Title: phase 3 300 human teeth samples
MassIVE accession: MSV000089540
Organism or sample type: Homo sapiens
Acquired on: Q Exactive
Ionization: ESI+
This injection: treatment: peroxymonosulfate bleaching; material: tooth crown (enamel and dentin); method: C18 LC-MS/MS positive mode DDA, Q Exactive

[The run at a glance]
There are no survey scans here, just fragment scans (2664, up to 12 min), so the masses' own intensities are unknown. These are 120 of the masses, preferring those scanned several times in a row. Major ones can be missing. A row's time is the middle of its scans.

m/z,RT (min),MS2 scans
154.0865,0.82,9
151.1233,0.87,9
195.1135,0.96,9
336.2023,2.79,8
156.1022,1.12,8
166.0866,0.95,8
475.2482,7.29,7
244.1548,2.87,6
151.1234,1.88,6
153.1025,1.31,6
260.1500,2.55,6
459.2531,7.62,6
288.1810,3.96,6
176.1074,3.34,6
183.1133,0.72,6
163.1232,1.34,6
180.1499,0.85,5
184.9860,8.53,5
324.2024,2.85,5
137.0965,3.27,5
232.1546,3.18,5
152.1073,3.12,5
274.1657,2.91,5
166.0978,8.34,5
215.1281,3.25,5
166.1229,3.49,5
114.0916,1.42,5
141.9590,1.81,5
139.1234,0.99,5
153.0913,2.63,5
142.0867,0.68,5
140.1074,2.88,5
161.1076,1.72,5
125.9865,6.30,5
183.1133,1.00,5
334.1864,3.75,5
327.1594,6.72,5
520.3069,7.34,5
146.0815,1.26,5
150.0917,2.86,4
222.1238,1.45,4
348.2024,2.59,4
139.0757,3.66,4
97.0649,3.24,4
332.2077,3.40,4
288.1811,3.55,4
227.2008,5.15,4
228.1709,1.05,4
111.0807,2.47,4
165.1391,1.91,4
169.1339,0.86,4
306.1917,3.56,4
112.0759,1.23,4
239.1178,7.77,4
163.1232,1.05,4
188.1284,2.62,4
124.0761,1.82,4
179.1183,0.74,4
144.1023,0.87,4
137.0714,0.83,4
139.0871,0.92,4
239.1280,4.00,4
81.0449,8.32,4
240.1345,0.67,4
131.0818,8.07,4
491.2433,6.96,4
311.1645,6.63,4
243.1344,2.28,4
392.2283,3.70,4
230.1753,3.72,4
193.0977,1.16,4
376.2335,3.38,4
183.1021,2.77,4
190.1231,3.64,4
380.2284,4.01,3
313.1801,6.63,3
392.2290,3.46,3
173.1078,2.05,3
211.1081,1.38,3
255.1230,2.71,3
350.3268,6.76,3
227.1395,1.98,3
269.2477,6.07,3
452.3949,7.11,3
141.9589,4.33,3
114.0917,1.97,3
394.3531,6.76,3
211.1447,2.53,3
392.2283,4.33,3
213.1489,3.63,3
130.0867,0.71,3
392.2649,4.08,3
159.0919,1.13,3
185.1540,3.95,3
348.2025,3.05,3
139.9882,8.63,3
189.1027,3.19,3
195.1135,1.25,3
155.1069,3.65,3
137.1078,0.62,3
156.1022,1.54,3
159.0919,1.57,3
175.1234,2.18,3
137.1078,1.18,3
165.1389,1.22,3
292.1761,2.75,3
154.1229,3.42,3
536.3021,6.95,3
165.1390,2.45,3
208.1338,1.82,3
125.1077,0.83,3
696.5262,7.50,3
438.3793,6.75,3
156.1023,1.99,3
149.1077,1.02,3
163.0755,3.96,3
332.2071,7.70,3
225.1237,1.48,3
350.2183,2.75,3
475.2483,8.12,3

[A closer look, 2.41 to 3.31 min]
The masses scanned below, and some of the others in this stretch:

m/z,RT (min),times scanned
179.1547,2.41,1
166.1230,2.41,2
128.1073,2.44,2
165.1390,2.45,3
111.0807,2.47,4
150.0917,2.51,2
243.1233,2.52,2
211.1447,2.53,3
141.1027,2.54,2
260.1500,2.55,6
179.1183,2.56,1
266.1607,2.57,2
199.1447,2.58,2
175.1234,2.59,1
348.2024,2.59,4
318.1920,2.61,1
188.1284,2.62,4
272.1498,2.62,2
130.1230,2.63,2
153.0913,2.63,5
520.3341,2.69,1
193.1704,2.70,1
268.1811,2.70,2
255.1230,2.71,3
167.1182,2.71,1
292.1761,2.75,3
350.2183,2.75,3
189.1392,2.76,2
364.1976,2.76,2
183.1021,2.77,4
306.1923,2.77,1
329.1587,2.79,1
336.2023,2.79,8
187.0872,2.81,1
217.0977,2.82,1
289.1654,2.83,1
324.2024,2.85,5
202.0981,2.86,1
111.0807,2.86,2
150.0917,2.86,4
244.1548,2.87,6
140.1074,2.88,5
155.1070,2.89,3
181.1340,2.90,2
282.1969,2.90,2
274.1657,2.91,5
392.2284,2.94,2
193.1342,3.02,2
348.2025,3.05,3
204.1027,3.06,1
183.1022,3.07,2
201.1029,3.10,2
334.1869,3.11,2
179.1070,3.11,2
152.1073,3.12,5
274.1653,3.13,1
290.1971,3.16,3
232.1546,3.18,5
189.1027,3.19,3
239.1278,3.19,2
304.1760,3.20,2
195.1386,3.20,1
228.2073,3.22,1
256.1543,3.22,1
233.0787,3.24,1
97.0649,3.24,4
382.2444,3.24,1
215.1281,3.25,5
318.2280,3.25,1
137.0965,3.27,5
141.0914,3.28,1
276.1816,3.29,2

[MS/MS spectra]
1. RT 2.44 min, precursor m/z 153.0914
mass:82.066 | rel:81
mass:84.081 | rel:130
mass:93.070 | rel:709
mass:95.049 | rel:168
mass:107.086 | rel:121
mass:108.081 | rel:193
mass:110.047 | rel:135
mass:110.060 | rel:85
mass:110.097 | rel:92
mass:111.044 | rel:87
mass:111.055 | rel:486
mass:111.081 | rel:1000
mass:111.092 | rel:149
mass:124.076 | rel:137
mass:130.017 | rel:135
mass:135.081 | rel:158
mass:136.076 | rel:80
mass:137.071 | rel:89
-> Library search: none. No confident formula. Neutral losses: H2O to 135.081, C2H2O to 111.081, CH2O2 to 107.086, C2H4O2 to 93.070. By mass alone: 137.071 C7H9N2O+, 135.081 C9H11O+, 124.076 C7H10NO+, 111.092 C6H11N2+, 111.081 C7H11O+, 111.055 C5H7N2O+, 111.044 C6H7O2+, 110.060 C6H8NO+, 108.081 C7H10N+, 107.086 C8H11+, 95.049 C6H7O+, 93.070 C7H9+, 84.081 C5H10N+, 82.066 C5H8N+.

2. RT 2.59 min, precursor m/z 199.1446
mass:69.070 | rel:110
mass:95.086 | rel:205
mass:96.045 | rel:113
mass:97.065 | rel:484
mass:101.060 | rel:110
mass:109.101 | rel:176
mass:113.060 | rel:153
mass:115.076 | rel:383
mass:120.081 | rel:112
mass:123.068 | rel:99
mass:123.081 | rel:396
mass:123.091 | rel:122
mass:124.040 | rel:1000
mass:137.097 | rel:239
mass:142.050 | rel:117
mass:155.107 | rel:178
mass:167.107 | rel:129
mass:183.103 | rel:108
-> Ion formula C10H19N2O2+; adduct and structure open. Confidence 0.97. Class: Carboxylic acids and derivatives. This scan alone may not settle the call.
Fragment ions:
  155.107: C9H15O2+
  137.097: C9H13O+
  120.081: C8H10N+
  115.076: C6H11O2+
  113.060: C6H9O2+
  109.101: C8H13+
  101.060: C5H9O2+
  97.065: C6H9O+
  96.045: C5H6NO+
  95.086: C7H11+
  69.070: C5H9+

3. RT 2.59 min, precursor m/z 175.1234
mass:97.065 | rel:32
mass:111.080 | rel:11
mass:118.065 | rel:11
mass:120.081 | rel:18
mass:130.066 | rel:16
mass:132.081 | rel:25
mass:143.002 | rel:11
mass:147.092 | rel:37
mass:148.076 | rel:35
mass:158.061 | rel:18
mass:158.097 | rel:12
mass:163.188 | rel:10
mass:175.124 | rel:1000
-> C11H15N2+; most likely C11H14N2 as [M+H]+. No structure assigned. Confidence 0.83.
Fragment ions:
  175.124: C11H15N2+ (precursor)
  158.097: C11H12N+
  147.092: C9H11N2+
  132.081: C9H10N+
  130.066: C9H8N+
  120.081: C8H10N+
  118.065: C8H8N+
Structure candidates for C11H14N2 [M+H]+, most likely first:
  1,2,3,5,6,7-hexahydrodicyclopenta[b,e]pyridin-8-amine, Nc1c2c(nc3c1CCC3)CCC2 38%
  2,3,4,4a,9,9a-hexahydro-1H-pyrido[3,4-b]indole, c1ccc2c(c1)NC1CNCCC21 5%
  spiro[1,2-dihydroindole-3,3'-pyrrolidine], c1ccc2c(c1)NCC21CCNC1 3%
  not listed 54%

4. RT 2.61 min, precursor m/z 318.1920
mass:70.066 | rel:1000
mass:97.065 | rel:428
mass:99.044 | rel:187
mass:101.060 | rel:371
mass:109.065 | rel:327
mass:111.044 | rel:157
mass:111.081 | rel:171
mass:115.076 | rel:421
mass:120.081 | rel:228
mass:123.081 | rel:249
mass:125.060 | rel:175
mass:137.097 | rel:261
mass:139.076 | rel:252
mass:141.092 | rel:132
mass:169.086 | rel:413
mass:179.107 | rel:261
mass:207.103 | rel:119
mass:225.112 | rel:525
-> Tentative composition C15H28NO6+. This scan alone may not settle the call. Confidence 0.87.
Fragment ions:
  225.112: C12H17O4+
  207.103: C12H15O3+
  169.086: C9H13O3+
  141.092: C8H13O2+
  139.076: C8H11O2+
  137.097: C9H13O+
  125.060: C7H9O2+
  115.076: C6H11O2+
  111.081: C7H11O+
  111.044: C6H7O2+
  109.065: C7H9O+
  101.060: C5H9O2+
  99.044: C5H7O2+
  97.065: C6H9O+

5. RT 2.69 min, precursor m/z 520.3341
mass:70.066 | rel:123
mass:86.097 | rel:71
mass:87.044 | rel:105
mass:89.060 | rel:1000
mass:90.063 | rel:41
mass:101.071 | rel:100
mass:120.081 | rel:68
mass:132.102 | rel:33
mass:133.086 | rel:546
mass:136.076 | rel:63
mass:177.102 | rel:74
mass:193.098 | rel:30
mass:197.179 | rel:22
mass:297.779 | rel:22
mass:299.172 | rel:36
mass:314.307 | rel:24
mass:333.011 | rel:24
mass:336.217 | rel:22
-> [M+NH4]+ of C22H46O12, probably undecaethylene glycol, OCCOCCOCCOCCOCCOCCOCCOCCOCCOCCOCCO. Confidence 0.79. Class: Organooxygen compounds.
Fragment ions:
  133.086: C6H13O3+
  89.060: C4H9O2+
  87.044: C4H7O2+
Structure candidates for C22H46O12 [M+NH4]+, most likely first:
  undecaethylene glycol, OCCOCCOCCOCCOCCOCCOCCOCCOCCOCCOCCO 79%
  not listed 21%

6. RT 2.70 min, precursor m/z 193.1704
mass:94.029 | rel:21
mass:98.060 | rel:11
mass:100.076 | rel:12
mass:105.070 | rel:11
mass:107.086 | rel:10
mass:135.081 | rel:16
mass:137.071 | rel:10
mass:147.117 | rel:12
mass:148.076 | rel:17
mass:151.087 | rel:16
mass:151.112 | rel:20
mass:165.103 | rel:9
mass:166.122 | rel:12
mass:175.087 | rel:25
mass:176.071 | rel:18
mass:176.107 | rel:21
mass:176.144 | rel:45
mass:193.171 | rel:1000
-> Tentative composition C12H21N2+. The call may need more than this one scan.

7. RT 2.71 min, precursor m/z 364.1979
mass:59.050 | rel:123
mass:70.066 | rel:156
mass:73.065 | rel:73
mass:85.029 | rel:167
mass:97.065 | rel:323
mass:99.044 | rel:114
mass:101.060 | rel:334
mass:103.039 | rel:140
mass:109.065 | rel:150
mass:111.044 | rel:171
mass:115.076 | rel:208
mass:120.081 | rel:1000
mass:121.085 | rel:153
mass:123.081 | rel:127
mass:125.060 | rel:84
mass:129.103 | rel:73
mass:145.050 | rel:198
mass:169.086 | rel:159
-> Tentative composition C16H30NO8+. This scan alone may not settle the call. Confidence 0.68.
Fragment ions:
  169.086: C9H13O3+
  145.050: C6H9O4+
  125.060: C7H9O2+
  115.076: C6H11O2+
  111.044: C6H7O2+
  109.065: C7H9O+
  103.039: C4H7O3+
  101.060: C5H9O2+
  99.044: C5H7O2+
  97.065: C6H9O+
  85.029: C4H5O2+
  73.065: C4H9O+
  59.050: C3H7O+

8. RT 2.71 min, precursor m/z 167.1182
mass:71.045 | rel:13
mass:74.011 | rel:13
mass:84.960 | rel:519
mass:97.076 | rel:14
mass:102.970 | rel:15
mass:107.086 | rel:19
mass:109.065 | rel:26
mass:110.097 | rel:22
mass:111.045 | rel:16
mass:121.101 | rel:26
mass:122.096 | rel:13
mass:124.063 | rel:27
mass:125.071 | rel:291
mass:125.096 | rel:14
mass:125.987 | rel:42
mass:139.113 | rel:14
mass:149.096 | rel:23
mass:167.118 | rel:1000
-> Ion formula C9H15N2O+; adduct and structure open.

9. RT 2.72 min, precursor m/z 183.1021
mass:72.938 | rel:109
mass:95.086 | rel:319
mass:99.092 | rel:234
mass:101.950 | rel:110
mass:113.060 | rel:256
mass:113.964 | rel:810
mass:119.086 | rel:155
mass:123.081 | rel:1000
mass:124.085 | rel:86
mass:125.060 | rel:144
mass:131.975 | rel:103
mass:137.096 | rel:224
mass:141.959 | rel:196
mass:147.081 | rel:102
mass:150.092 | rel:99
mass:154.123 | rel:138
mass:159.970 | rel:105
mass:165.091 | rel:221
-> C10H15O3+; most likely C10H14O3 as [M+H]+. No structure assigned. Confidence 0.79.
Fragment ions:
  165.091: C10H13O2+
  147.081: C10H11O+
  137.096: C9H13O+
  125.060: C7H9O2+
  119.086: C9H11+
  113.060: C6H9O2+
  95.086: C7H11+

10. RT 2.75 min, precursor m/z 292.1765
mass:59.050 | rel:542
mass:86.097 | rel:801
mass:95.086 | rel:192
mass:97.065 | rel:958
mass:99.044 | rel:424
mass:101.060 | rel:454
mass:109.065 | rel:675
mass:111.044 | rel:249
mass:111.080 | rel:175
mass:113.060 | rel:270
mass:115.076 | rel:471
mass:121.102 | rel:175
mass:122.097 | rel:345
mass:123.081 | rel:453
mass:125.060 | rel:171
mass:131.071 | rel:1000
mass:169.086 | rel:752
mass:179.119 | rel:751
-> Tentative composition C13H26NO6+. Confidence 0.80.
Fragment ions:
  131.071: C6H11O3+
  125.060: C7H9O2+
  121.102: C9H13+
  115.076: C6H11O2+
  113.060: C6H9O2+
  111.080: C7H11O+
  111.044: C6H7O2+
  109.065: C7H9O+
  101.060: C5H9O2+
  99.044: C5H7O2+
  97.065: C6H9O+
  95.086: C7H11+
  59.050: C3H7O+

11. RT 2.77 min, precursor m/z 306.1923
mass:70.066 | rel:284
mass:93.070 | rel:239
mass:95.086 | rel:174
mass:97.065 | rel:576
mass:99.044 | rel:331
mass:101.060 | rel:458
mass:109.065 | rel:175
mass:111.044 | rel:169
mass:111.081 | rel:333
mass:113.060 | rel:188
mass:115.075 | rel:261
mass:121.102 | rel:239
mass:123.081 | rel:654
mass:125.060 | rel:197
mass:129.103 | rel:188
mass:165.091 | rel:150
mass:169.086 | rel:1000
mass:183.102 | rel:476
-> Ion formula C14H28NO6+; adduct and structure open. Another ion of the same compound would help confirm this. Confidence 0.91.
Fragment ions:
  165.091: C10H13O2+
  125.060: C7H9O2+
  121.102: C9H13+
  115.075: C6H11O2+
  113.060: C6H9O2+
  111.081: C7H11O+
  111.044: C6H7O2+
  109.065: C7H9O+
  101.060: C5H9O2+
  99.044: C5H7O2+
  97.065: C6H9O+
  95.086: C7H11+
  93.070: C7H9+
  70.066: C4H8N+

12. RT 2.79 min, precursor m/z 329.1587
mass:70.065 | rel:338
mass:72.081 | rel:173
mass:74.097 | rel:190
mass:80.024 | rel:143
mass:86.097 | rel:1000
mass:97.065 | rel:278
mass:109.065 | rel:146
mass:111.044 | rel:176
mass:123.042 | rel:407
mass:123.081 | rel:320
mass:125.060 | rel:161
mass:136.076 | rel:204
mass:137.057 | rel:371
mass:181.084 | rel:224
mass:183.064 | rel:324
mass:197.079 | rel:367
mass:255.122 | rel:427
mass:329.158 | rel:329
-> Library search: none. No confident formula. By mass alone: 136.076 C8H10NO+, 125.060 C7H9O2+, 111.044 C6H7O2+, 109.065 C7H9O+, 97.065 C6H9O+, 86.097 C5H12N+, 74.097 C4H12N+, 72.081 C4H10N+, 70.065 C4H8N+.

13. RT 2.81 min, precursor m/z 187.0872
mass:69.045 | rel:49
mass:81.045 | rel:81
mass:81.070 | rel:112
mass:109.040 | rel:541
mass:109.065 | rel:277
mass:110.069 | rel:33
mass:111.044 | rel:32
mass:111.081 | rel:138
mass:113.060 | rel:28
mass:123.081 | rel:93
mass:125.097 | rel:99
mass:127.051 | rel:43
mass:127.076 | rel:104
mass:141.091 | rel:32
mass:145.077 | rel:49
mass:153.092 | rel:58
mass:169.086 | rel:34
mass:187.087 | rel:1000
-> C11H11N2O+; most likely C11H10N2O as [M+H]+. No structure assigned. Confidence 0.76.
Fragment ions:
  187.087: C11H11N2O+ (precursor)
  145.077: C9H9N2+
  109.065: C7H9O+
  109.040: C5H5N2O+
  81.045: C4H5N2+
  69.045: C3H5N2+

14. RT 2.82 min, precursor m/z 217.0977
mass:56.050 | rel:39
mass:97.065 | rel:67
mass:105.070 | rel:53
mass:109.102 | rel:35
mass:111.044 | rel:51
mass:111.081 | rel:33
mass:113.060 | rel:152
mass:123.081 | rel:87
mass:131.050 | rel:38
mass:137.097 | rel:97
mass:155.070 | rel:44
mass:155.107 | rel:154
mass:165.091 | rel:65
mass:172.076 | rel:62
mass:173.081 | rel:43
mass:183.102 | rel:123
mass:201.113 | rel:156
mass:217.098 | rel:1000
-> C12H13N2O2+; most likely C12H12N2O2 as [M+H]+. No structure assigned. Confidence 0.87.
Fragment ions:
  217.098: C12H13N2O2+ (precursor)
  172.076: C11H10NO+
  131.050: C9H7O+
  113.060: C6H9O2+
  111.044: C6H7O2+
  105.070: C8H9+
  97.065: C6H9O+
  56.050: C3H6N+

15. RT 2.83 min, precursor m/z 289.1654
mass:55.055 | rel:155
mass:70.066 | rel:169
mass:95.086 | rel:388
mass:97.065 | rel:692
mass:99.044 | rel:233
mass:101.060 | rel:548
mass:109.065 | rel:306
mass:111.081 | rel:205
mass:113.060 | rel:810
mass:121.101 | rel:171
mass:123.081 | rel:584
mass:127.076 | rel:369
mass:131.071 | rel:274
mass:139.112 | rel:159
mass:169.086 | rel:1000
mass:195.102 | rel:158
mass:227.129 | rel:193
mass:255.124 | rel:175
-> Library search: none. No confident formula. By mass alone: 139.112 C9H15O+, 131.071 C6H11O3+, 127.076 C7H11O2+, 121.101 C9H13+, 113.060 C6H9O2+, 111.081 C7H11O+, 109.065 C7H9O+, 101.060 C5H9O2+, 99.044 C5H7O2+, 97.065 C6H9O+, 95.086 C7H11+, 70.066 C4H8N+, 55.055 C4H7+.

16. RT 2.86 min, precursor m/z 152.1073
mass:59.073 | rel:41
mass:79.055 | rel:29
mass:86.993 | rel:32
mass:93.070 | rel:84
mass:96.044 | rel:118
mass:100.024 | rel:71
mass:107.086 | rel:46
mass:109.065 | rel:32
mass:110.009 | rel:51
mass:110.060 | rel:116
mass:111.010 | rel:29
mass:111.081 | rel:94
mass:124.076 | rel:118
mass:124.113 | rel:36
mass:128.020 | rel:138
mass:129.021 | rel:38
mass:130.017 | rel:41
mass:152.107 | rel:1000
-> Ion formula C9H14NO+; adduct and structure open. Confidence 0.99.
Fragment ions:
  152.107: C9H14NO+ (precursor)
  124.113: C8H14N+
  124.076: C7H10NO+
  111.081: C7H11O+
  110.060: C6H8NO+
  109.065: C7H9O+
  107.086: C8H11+
  96.044: C5H6NO+
  93.070: C7H9+
  79.055: C6H7+

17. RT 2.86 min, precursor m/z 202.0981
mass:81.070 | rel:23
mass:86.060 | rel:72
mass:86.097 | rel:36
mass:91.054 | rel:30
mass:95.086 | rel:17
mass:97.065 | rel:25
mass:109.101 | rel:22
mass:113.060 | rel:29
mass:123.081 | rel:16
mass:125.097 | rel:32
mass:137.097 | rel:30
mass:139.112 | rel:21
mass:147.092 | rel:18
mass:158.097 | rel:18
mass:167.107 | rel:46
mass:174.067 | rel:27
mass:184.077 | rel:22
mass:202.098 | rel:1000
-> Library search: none. No confident formula. Neutral losses: C2H4 to 174.067. By mass alone: 158.097 C11H12N+, 147.092 C9H11N2+, 139.112 C9H15O+, 137.097 C9H13O+, 125.097 C8H13O+, 109.101 C8H13+, 97.065 C6H9O+, 95.086 C7H11+, 91.054 C7H7+, 86.097 C5H12N+, 86.060 C4H8NO+, 81.070 C6H9+.

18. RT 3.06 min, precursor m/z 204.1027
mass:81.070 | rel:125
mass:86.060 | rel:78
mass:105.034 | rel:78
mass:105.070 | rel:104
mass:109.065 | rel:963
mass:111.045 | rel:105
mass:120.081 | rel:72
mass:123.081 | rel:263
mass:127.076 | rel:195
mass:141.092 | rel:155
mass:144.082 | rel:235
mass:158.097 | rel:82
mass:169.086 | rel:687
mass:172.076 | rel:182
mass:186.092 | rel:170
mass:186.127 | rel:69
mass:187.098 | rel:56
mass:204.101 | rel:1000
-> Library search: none. No confident formula. Neutral losses: H2O to 186.092, CH4O to 172.076, C2H4O2 to 144.082. By mass alone: 158.097 C11H12N+, 144.082 C10H10N+, 120.081 C8H10N+, 111.045 C6H7O2+, 109.065 C7H9O+, 105.070 C8H9+, 86.060 C4H8NO+, 81.070 C6H9+.

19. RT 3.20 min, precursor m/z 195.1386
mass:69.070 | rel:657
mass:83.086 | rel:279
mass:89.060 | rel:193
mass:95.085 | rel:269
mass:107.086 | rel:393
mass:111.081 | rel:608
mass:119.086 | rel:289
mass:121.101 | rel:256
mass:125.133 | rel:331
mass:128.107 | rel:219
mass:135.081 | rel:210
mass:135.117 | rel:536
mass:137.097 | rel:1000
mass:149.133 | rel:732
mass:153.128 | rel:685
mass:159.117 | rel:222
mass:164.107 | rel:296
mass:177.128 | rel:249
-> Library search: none. No confident formula. Neutral losses: H2O to 177.128, C2H2O to 153.128, CH2O2 to 149.133, C2H4O2 to 135.117. By mass alone: 164.107 C10H14NO+, 153.128 C10H17O+, 149.133 C11H17+, 137.097 C9H13O+, 135.117 C10H15+, 135.081 C9H11O+, 128.107 C7H14NO+, 125.133 C9H17+, 121.101 C9H13+, 119.086 C9H11+, 111.081 C7H11O+, 107.086 C8H11+, 95.085 C7H11+, 89.060 C4H9O2+, 83.086 C6H11+, 69.070 C5H9+.

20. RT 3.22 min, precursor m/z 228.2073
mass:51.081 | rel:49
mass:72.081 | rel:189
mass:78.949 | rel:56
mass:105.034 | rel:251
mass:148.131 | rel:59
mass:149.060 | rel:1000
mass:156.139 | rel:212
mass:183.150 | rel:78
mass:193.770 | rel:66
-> Tentative composition C12H26N3O+. This scan alone may not settle the call. Some main peaks are unassigned, so the spectrum may be mixed.

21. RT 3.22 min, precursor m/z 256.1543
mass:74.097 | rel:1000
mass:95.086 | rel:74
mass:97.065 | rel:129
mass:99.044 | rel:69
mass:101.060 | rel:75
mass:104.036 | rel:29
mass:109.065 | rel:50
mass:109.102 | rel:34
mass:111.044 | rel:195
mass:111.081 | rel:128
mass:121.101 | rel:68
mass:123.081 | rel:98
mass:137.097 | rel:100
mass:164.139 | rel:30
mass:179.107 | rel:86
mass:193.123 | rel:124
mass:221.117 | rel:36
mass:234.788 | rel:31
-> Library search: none. Ranked ion formulas (unconfirmed): C13H22NO4+ 0.81. Assuming C13H22NO4+: assigned ions: 193.123 C12H17O2+, 179.107 C11H15O2+, 137.097 C9H13O+, 121.101 C9H13+, 111.081 C7H11O+, 111.044 C6H7O2+, 109.065 C7H9O+, 101.060 C5H9O2+, 99.044 C5H7O2+, 97.065 C6H9O+, 95.086 C7H11+, 74.097 C4H12N+.

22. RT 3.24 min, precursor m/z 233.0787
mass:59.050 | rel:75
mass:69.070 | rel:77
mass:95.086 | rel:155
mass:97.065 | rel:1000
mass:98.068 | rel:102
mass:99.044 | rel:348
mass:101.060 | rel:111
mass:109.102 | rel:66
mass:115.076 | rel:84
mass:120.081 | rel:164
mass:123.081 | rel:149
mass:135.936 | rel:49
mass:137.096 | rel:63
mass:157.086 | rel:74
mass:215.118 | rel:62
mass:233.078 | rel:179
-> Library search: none. Ranked ion formulas (unconfirmed): C11H14NaO4+ 0.16. By mass alone: 157.086 C8H13O3+, 137.096 C9H13O+, 109.102 C8H13+, 101.060 C5H9O2+, 99.044 C5H7O2+, 97.065 C6H9O+, 95.086 C7H11+, 69.070 C5H9+, 59.050 C3H7O+.

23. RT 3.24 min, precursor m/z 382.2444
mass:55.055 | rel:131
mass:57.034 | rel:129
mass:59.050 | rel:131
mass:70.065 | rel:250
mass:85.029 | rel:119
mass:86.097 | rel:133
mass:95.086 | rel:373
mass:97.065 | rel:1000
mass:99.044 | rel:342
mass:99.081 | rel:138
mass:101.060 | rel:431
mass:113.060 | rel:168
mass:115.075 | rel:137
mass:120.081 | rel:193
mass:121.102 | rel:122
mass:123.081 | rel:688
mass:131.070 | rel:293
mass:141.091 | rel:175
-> Tentative composition C17H36NO8+. Confidence 0.86.
Fragment ions:
  141.091: C8H13O2+
  131.070: C6H11O3+
  121.102: C9H13+
  115.075: C6H11O2+
  113.060: C6H9O2+
  101.060: C5H9O2+
  99.081: C6H11O+
  99.044: C5H7O2+
  97.065: C6H9O+
  95.086: C7H11+
  85.029: C4H5O2+
  59.050: C3H7O+
  57.034: C3H5O+
  55.055: C4H7+

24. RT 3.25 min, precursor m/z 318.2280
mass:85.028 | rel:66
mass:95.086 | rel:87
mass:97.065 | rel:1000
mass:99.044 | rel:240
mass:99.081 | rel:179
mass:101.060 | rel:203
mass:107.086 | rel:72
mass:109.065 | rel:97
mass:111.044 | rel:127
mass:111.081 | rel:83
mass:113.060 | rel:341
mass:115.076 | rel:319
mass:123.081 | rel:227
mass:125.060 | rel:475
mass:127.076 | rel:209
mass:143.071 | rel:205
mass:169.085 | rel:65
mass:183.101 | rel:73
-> C16H32NO5+; most likely C16H28O5 as [M+NH4]+. No structure assigned. Confidence 0.88.
Fragment ions:
  169.085: C9H13O3+
  143.071: C7H11O3+
  127.076: C7H11O2+
  125.060: C7H9O2+
  115.076: C6H11O2+
  113.060: C6H9O2+
  111.081: C7H11O+
  111.044: C6H7O2+
  109.065: C7H9O+
  107.086: C8H11+
  101.060: C5H9O2+
  99.081: C6H11O+
  99.044: C5H7O2+
  97.065: C6H9O+
  95.086: C7H11+
  85.028: C4H5O2+

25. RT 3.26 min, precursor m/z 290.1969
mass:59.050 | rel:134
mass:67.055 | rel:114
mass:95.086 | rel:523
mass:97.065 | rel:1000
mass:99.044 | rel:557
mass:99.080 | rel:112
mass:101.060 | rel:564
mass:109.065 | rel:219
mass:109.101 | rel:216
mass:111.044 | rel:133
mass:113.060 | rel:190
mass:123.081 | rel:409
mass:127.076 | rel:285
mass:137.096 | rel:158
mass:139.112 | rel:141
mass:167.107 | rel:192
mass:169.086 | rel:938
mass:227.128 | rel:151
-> C14H28NO5+; most likely C14H24O5 as [M+NH4]+. No structure assigned. Confidence 0.88.
Fragment ions:
  227.128: C12H19O4+
  139.112: C9H15O+
  137.096: C9H13O+
  127.076: C7H11O2+
  113.060: C6H9O2+
  111.044: C6H7O2+
  109.101: C8H13+
  109.065: C7H9O+
  101.060: C5H9O2+
  99.080: C6H11O+
  99.044: C5H7O2+
  97.065: C6H9O+
  95.086: C7H11+
  67.055: C5H7+
  59.050: C3H7O+

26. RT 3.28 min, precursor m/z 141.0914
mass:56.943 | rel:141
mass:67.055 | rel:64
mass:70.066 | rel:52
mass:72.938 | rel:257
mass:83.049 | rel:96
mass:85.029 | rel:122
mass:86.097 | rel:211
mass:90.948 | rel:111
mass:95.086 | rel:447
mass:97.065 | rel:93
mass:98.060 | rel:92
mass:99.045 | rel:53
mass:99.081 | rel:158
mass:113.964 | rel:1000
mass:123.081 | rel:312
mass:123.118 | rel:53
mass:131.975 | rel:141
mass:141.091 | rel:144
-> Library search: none. No confident formula. Neutral losses: C2H2O to 99.081, CH2O2 to 95.086, C4H8 to 85.029. By mass alone: 99.081 C6H11O+, 99.045 C5H7O2+, 98.060 C5H8NO+, 97.065 C6H9O+, 95.086 C7H11+, 85.029 C4H5O2+, 83.049 C5H7O+, 70.066 C4H8N+, 67.055 C5H7+.

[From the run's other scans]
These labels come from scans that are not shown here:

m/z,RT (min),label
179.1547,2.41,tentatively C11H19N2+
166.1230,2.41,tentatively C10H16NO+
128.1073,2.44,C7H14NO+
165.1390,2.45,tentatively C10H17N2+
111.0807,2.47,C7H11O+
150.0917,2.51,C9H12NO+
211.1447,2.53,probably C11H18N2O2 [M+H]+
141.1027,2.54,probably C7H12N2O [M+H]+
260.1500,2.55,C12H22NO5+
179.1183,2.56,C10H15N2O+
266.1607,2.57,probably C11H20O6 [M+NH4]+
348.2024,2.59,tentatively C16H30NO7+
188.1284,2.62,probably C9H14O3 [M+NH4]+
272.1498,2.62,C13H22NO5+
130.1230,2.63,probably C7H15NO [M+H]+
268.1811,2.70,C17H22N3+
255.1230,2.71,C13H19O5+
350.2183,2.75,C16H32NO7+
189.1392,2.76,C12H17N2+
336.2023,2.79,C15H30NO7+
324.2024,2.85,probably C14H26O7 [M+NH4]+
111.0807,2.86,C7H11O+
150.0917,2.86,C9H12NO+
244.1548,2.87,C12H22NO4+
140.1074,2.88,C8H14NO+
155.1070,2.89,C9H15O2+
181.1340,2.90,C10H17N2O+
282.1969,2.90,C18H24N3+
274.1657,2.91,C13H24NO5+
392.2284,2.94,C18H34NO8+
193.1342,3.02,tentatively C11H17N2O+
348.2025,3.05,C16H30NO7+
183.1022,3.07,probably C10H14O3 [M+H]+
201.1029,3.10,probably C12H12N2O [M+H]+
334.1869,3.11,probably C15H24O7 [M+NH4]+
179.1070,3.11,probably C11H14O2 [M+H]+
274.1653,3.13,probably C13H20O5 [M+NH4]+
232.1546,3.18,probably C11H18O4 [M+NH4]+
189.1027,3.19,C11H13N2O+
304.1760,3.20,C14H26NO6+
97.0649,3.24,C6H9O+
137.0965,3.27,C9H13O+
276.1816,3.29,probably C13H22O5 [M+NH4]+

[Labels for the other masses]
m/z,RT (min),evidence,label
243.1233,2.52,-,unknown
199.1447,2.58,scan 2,probably C10H19N2O2+
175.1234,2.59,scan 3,probably C11H14N2 [M+H]+
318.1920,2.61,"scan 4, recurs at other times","tentatively C15H28NO6+ (perhaps background, or a peak's tail)"
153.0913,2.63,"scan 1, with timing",probably [M+H-H2O]+ of the molecule that gives 188.1284 (C9H14O3)
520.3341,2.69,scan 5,"likely undecaethylene glycol, C22H46O12 [M+NH4]+, usually a lab contaminant"
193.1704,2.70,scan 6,tentatively C12H21N2+
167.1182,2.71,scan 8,probably C9H15N2O+
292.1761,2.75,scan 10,tentatively C13H26NO6+
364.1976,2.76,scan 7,tentatively C16H30NO8+
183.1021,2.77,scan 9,probably C10H14O3 [M+H]+
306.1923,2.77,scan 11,probably C14H28NO6+
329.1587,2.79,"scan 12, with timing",probably [M+Na]+ of the molecule that gives 324.2024 (C14H26O7)
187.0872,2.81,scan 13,probably C11H10N2O [M+H]+
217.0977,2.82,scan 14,probably C12H12N2O2 [M+H]+
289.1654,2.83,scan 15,unknown
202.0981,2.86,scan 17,unknown
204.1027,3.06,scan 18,unknown
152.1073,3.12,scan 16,C9H14NO+
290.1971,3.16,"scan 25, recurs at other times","probably C14H24O5 [M+NH4]+ (perhaps background, or a peak's tail)"
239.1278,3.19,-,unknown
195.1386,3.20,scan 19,unknown
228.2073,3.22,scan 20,tentatively C12H26N3O+ (the spectrum may be mixed)
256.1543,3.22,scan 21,unknown
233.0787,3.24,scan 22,unknown
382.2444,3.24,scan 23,tentatively C17H36NO8+
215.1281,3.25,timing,probably [M+H]+ of the molecule that gives 232.1546 (C11H18O4)
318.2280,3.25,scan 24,probably C16H28O5 [M+NH4]+
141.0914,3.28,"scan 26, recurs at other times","unknown (perhaps background, or a peak's tail)"

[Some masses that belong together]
- At 2.62 min, 2 masses probably come from one molecule, C9H14O3: 188.1284 [M+NH4]+ and 153.0913 [M+H-H2O]+.
- At 2.85 min, 2 masses probably come from one molecule, C14H26O7: 324.2024 [M+NH4]+ and 329.1587 [M+Na]+.
- At 3.18 min, 2 masses probably come from one molecule, C11H18O4: 232.1546 [M+NH4]+ and 215.1281 [M+H]+.